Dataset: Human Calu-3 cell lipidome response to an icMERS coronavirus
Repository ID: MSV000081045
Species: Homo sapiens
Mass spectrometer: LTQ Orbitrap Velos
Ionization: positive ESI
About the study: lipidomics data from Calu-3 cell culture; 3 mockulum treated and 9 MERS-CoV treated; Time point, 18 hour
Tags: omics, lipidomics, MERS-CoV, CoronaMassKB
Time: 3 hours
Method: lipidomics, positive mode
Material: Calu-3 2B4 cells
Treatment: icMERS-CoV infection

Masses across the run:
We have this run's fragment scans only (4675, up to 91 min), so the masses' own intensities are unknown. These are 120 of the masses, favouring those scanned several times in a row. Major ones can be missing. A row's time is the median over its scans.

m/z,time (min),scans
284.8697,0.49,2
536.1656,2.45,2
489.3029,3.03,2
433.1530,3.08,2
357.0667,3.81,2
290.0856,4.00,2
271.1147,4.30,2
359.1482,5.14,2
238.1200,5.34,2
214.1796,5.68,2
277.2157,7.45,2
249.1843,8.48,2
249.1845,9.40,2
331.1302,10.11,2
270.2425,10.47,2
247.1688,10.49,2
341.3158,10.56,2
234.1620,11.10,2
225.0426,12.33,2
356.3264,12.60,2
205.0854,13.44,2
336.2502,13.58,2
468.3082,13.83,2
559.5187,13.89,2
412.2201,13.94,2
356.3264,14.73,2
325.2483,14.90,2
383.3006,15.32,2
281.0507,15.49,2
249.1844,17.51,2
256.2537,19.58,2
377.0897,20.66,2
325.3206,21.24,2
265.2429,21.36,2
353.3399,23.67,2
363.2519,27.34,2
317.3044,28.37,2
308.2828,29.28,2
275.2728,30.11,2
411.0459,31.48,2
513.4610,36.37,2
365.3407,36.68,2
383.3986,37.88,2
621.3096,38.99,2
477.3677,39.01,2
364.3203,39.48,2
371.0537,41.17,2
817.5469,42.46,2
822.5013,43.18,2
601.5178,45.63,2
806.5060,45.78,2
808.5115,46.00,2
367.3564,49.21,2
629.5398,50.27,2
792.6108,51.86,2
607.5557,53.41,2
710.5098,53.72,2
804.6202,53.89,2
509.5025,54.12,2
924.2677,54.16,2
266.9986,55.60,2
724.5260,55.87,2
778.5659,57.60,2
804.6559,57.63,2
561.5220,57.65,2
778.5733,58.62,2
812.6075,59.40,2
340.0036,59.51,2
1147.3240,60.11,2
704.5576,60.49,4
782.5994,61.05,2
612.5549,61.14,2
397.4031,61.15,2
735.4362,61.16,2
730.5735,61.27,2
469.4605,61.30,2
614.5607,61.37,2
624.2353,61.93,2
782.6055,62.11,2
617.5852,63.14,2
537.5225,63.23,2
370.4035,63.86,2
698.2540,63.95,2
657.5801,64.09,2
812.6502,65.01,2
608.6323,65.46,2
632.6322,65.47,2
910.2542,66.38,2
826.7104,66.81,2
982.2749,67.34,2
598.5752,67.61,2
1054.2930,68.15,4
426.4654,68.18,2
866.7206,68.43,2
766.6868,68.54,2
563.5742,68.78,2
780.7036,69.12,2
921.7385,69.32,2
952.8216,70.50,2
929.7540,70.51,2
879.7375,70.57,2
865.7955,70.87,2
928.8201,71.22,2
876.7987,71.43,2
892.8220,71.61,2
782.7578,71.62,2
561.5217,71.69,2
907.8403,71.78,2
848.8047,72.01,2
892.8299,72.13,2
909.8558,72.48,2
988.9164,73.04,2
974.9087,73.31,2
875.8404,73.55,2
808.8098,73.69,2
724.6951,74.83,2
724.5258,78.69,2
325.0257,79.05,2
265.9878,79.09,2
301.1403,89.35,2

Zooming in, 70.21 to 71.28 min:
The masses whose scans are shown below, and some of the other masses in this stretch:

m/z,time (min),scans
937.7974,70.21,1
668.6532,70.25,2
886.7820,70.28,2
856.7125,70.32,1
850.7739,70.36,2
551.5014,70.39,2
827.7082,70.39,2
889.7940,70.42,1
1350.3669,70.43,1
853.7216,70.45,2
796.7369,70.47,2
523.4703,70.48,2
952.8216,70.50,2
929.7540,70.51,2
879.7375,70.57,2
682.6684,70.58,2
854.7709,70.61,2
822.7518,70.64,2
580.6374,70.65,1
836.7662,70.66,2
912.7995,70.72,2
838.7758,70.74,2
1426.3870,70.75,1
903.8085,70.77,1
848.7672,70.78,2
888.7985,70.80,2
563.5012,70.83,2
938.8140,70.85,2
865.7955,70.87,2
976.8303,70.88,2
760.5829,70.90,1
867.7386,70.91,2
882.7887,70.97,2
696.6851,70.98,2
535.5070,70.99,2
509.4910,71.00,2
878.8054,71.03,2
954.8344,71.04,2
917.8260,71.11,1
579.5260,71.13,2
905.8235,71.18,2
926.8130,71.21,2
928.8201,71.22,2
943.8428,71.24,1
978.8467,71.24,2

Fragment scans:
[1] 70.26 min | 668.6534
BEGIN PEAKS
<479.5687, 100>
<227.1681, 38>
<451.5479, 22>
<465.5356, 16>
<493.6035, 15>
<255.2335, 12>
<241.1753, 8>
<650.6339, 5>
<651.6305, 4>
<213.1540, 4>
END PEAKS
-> Tentative composition C42H86NO4+. This scan alone may not settle the call.

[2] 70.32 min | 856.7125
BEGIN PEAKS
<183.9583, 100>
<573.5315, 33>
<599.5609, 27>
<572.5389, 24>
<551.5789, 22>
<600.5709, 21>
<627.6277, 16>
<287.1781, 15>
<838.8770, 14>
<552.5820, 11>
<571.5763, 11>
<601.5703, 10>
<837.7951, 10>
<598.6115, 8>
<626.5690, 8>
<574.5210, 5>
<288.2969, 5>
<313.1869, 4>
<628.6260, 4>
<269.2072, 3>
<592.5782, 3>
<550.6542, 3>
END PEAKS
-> Tentative composition C50H99NO7P+. This scan alone may not settle the call.

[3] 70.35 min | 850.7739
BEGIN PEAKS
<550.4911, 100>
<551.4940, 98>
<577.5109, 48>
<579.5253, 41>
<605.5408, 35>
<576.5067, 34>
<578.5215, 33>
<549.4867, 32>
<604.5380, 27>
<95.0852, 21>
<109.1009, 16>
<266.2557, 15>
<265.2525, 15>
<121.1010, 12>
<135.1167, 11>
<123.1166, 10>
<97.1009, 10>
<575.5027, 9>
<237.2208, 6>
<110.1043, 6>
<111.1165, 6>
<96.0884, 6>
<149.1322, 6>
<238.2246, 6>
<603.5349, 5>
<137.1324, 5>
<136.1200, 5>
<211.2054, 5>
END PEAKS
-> Tentative composition C53H102NO6+. The selected precursor is its M+2 isotope peak.

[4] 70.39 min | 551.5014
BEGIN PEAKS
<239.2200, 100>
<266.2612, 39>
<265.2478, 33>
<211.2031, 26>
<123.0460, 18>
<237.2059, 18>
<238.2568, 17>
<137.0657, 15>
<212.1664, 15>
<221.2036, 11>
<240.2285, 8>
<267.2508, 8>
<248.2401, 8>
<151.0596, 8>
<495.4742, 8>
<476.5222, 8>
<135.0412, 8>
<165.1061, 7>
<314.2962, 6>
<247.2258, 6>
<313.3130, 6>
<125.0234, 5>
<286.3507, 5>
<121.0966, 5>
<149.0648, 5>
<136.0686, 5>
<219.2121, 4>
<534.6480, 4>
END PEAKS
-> The ion is C35H67O4+. This scan alone may not settle the call. Much of the strong signal is not assigned to this ion.

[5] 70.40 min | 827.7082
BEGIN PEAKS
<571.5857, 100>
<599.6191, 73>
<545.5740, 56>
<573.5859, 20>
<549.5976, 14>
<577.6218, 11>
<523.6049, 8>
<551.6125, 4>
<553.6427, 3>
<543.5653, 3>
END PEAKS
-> The ion is C51H96NaO6+. This scan alone may not settle the call.

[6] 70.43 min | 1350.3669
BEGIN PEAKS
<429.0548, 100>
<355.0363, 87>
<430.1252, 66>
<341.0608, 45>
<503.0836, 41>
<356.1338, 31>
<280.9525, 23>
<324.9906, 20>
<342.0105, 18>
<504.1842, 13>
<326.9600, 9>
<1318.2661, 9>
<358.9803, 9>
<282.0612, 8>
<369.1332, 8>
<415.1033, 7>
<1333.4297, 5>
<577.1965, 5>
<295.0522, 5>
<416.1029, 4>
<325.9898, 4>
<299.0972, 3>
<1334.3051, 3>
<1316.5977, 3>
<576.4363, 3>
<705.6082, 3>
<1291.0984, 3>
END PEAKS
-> Likely siloxane background ion. This scan alone may not settle the call. (p = 0.93)

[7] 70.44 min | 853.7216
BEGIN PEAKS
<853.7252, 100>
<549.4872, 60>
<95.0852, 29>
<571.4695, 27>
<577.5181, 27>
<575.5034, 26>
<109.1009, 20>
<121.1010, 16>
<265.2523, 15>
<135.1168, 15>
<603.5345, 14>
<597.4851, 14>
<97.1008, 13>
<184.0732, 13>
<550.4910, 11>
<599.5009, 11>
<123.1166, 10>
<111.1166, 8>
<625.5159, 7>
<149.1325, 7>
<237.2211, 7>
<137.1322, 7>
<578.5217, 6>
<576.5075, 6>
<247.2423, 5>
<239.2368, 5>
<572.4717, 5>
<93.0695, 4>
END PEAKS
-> Tentative composition C53H98NaO6+.
Annotated peaks: 853.7252 = C53H98NaO6+ (precursor); 625.5159 = C39H70NaO4+; 603.5345 = C39H71O4+; 597.4851 = C37H66NaO4+; 575.5034 = C37H67O4+; 265.2523 = C18H33O+; 247.2423 = C18H31+; 239.2368 = C16H31O+; 237.2211 = C16H29O+; 149.1325 = C11H17+; 137.1322 = C10H17+; 135.1168 = C10H15+; 123.1166 = C9H15+; 121.1010 = C9H13+; 111.1166 = C8H15+; 109.1009 = C8H13+; 97.1008 = C7H13+; 95.0852 = C7H11+; 93.0695 = C7H9+

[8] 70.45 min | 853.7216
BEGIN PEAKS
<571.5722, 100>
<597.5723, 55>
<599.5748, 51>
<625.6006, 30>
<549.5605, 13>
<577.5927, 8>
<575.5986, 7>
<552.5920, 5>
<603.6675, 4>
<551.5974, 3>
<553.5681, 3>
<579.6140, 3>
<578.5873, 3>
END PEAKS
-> The ion is C53H98NaO6+. This scan alone may not settle the call. Much of the strong signal is not assigned to this ion.

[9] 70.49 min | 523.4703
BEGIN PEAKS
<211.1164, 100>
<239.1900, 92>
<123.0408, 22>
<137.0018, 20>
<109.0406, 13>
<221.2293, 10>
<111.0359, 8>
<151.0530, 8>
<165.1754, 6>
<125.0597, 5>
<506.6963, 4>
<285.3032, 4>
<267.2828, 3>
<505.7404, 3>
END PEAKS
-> The ion is C33H63O4+. This scan alone may not settle the call. Much of the strong signal is not assigned to this ion.

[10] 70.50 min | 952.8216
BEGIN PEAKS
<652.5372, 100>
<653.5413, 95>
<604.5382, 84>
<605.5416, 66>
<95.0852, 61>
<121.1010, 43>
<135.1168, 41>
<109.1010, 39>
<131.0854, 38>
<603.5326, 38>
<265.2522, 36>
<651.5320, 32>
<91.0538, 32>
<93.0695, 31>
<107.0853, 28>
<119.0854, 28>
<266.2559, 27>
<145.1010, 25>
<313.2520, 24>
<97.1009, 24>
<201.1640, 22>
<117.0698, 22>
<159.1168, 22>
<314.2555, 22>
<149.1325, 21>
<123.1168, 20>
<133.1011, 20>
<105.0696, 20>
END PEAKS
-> The ion is C61H108NO6+. (p = 0.92) Likely class: Glycerolipids. The selected precursor is its M+2 isotope peak.

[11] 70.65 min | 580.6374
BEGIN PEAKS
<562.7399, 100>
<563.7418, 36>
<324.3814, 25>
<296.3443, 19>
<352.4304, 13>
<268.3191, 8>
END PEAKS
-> Likely inorganic or metal-containing ion. (p = 0.80)

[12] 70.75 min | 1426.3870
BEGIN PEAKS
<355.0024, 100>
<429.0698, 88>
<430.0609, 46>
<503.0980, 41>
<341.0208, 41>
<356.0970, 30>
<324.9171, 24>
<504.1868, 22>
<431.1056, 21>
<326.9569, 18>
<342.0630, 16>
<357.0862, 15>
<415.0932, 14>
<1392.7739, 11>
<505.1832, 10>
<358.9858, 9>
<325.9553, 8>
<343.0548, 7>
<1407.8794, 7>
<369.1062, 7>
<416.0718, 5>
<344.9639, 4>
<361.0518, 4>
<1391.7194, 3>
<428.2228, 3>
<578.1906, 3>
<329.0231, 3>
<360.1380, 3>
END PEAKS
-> Likely siloxane background ion. This scan alone may not settle the call. (p = 0.93)

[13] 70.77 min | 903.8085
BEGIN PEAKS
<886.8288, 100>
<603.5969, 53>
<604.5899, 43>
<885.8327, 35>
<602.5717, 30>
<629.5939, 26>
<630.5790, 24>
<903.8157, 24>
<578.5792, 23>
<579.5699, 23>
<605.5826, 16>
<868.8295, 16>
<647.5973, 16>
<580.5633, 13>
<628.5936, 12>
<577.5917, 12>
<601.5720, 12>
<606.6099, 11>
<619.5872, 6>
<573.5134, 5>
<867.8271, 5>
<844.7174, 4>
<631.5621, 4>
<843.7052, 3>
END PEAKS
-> Tentative composition C56H107N2O6+. This ion alone may not settle the call. (p = 0.85).
Annotated peaks: 903.8157 = C56H107N2O6+ (precursor); 647.5973 = C42H79O4+; 606.6099 = C44H78+•; 602.5717 = C36H76NO5+; 580.5633 = C37H74NO3+; 579.5699 = C38H75O3+; 578.5792 = C42H74+•; 577.5917 = C39H77O2+

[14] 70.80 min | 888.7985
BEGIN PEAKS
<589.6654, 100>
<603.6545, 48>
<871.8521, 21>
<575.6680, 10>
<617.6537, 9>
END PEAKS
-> Likely formula C56H102O6 ([M+NH4]+, ion C56H106NO6+). (p = 0.93). Likely class: Glycerolipids. This scan alone may not settle the call.
Annotated peaks: 589.6654 = C42H85+

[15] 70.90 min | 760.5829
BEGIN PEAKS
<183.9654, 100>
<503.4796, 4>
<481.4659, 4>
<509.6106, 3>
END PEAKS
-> Tentative composition C42H83NO8P+. This scan alone may not settle the call.

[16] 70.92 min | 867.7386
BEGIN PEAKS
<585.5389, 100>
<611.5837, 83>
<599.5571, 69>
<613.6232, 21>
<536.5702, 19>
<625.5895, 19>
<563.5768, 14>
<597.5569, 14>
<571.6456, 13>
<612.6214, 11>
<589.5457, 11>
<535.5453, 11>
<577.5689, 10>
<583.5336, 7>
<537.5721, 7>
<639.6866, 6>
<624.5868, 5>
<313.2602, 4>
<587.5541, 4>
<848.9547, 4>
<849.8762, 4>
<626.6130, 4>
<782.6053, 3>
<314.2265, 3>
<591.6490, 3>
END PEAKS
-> The ion is C54H100NaO6+. This scan alone may not settle the call.

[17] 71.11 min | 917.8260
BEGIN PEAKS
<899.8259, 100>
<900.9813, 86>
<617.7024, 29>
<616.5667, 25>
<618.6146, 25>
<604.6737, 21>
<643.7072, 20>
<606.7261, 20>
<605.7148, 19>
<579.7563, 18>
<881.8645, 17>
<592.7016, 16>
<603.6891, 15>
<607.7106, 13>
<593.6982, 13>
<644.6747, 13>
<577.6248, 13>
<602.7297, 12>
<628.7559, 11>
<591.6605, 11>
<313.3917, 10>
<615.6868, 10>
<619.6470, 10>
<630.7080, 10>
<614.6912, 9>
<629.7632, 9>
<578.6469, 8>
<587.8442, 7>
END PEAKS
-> Tentative composition C57H109N2O6+. This scan alone may not settle the call.

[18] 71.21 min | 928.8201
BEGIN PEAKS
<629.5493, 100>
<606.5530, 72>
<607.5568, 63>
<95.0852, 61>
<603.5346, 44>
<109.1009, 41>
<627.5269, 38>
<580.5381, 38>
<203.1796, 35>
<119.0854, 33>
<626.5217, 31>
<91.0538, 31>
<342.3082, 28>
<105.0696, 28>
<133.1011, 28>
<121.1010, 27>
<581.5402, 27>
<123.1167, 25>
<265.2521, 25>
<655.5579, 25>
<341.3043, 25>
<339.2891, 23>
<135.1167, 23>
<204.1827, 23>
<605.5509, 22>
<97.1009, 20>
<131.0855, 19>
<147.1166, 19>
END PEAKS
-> Tentative composition C59H108NO6+.

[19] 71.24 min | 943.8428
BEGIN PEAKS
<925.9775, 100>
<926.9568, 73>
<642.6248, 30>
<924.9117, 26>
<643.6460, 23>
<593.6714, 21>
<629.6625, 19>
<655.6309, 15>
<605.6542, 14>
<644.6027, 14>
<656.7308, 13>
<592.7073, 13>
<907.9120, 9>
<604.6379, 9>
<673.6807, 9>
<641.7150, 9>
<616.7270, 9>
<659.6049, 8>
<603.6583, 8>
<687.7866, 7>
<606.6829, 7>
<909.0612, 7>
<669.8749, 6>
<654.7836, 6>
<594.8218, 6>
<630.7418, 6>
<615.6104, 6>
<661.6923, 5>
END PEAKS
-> Tentative composition C59H111N2O6+. This ion alone may not settle the call.

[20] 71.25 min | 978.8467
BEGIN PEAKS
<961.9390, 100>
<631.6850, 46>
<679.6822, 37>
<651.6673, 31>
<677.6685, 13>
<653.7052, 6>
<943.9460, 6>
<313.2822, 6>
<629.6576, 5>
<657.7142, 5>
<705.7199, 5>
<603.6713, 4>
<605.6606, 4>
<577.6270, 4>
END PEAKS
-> Tentative composition C63H112NO6+.

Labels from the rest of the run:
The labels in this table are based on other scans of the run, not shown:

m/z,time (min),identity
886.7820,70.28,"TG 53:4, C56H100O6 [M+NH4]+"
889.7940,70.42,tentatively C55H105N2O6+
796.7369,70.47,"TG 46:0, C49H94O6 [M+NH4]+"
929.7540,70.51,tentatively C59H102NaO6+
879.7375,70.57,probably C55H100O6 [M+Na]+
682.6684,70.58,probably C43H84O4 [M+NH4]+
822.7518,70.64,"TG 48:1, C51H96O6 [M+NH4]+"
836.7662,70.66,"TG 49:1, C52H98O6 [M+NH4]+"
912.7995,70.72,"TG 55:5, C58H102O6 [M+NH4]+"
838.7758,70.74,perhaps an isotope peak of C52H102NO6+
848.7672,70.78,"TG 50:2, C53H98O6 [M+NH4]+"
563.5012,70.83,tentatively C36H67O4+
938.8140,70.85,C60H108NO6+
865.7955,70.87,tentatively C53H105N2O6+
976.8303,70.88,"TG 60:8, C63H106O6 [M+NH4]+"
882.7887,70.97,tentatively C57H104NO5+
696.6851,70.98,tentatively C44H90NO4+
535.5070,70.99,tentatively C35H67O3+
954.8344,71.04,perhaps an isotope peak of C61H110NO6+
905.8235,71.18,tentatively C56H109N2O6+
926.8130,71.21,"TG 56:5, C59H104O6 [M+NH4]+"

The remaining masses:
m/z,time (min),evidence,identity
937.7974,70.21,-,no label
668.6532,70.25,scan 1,tentatively C42H86NO4+
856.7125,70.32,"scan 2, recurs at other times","tentatively C50H99NO7P+ (perhaps background, or a peak's tail)"
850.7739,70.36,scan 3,perhaps an isotope peak of C53H102NO6+
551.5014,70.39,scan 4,probably C35H67O4+ (the spectrum may be mixed)
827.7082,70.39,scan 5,probably C51H96NaO6+
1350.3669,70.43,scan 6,probably a siloxane background ion
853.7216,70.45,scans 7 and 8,tentatively C53H98NaO6+
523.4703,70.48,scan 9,probably C33H63O4+ (the spectrum may be mixed)
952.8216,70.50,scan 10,perhaps an isotope peak of C61H108NO6+
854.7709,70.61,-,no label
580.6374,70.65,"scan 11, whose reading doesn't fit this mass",no label
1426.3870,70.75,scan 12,probably a siloxane background ion
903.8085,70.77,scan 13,tentatively C56H107N2O6+
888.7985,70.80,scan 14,probably C56H102O6 [M+NH4]+
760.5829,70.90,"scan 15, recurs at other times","tentatively C42H83NO8P+ (perhaps background, or a peak's tail)"
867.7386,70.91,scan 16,probably C54H100NaO6+
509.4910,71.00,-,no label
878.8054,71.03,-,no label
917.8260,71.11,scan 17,tentatively C57H109N2O6+
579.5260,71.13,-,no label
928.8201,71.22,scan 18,perhaps an isotope peak of C59H108NO6+
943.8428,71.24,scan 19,tentatively C59H111N2O6+
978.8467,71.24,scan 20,tentatively C63H112NO6+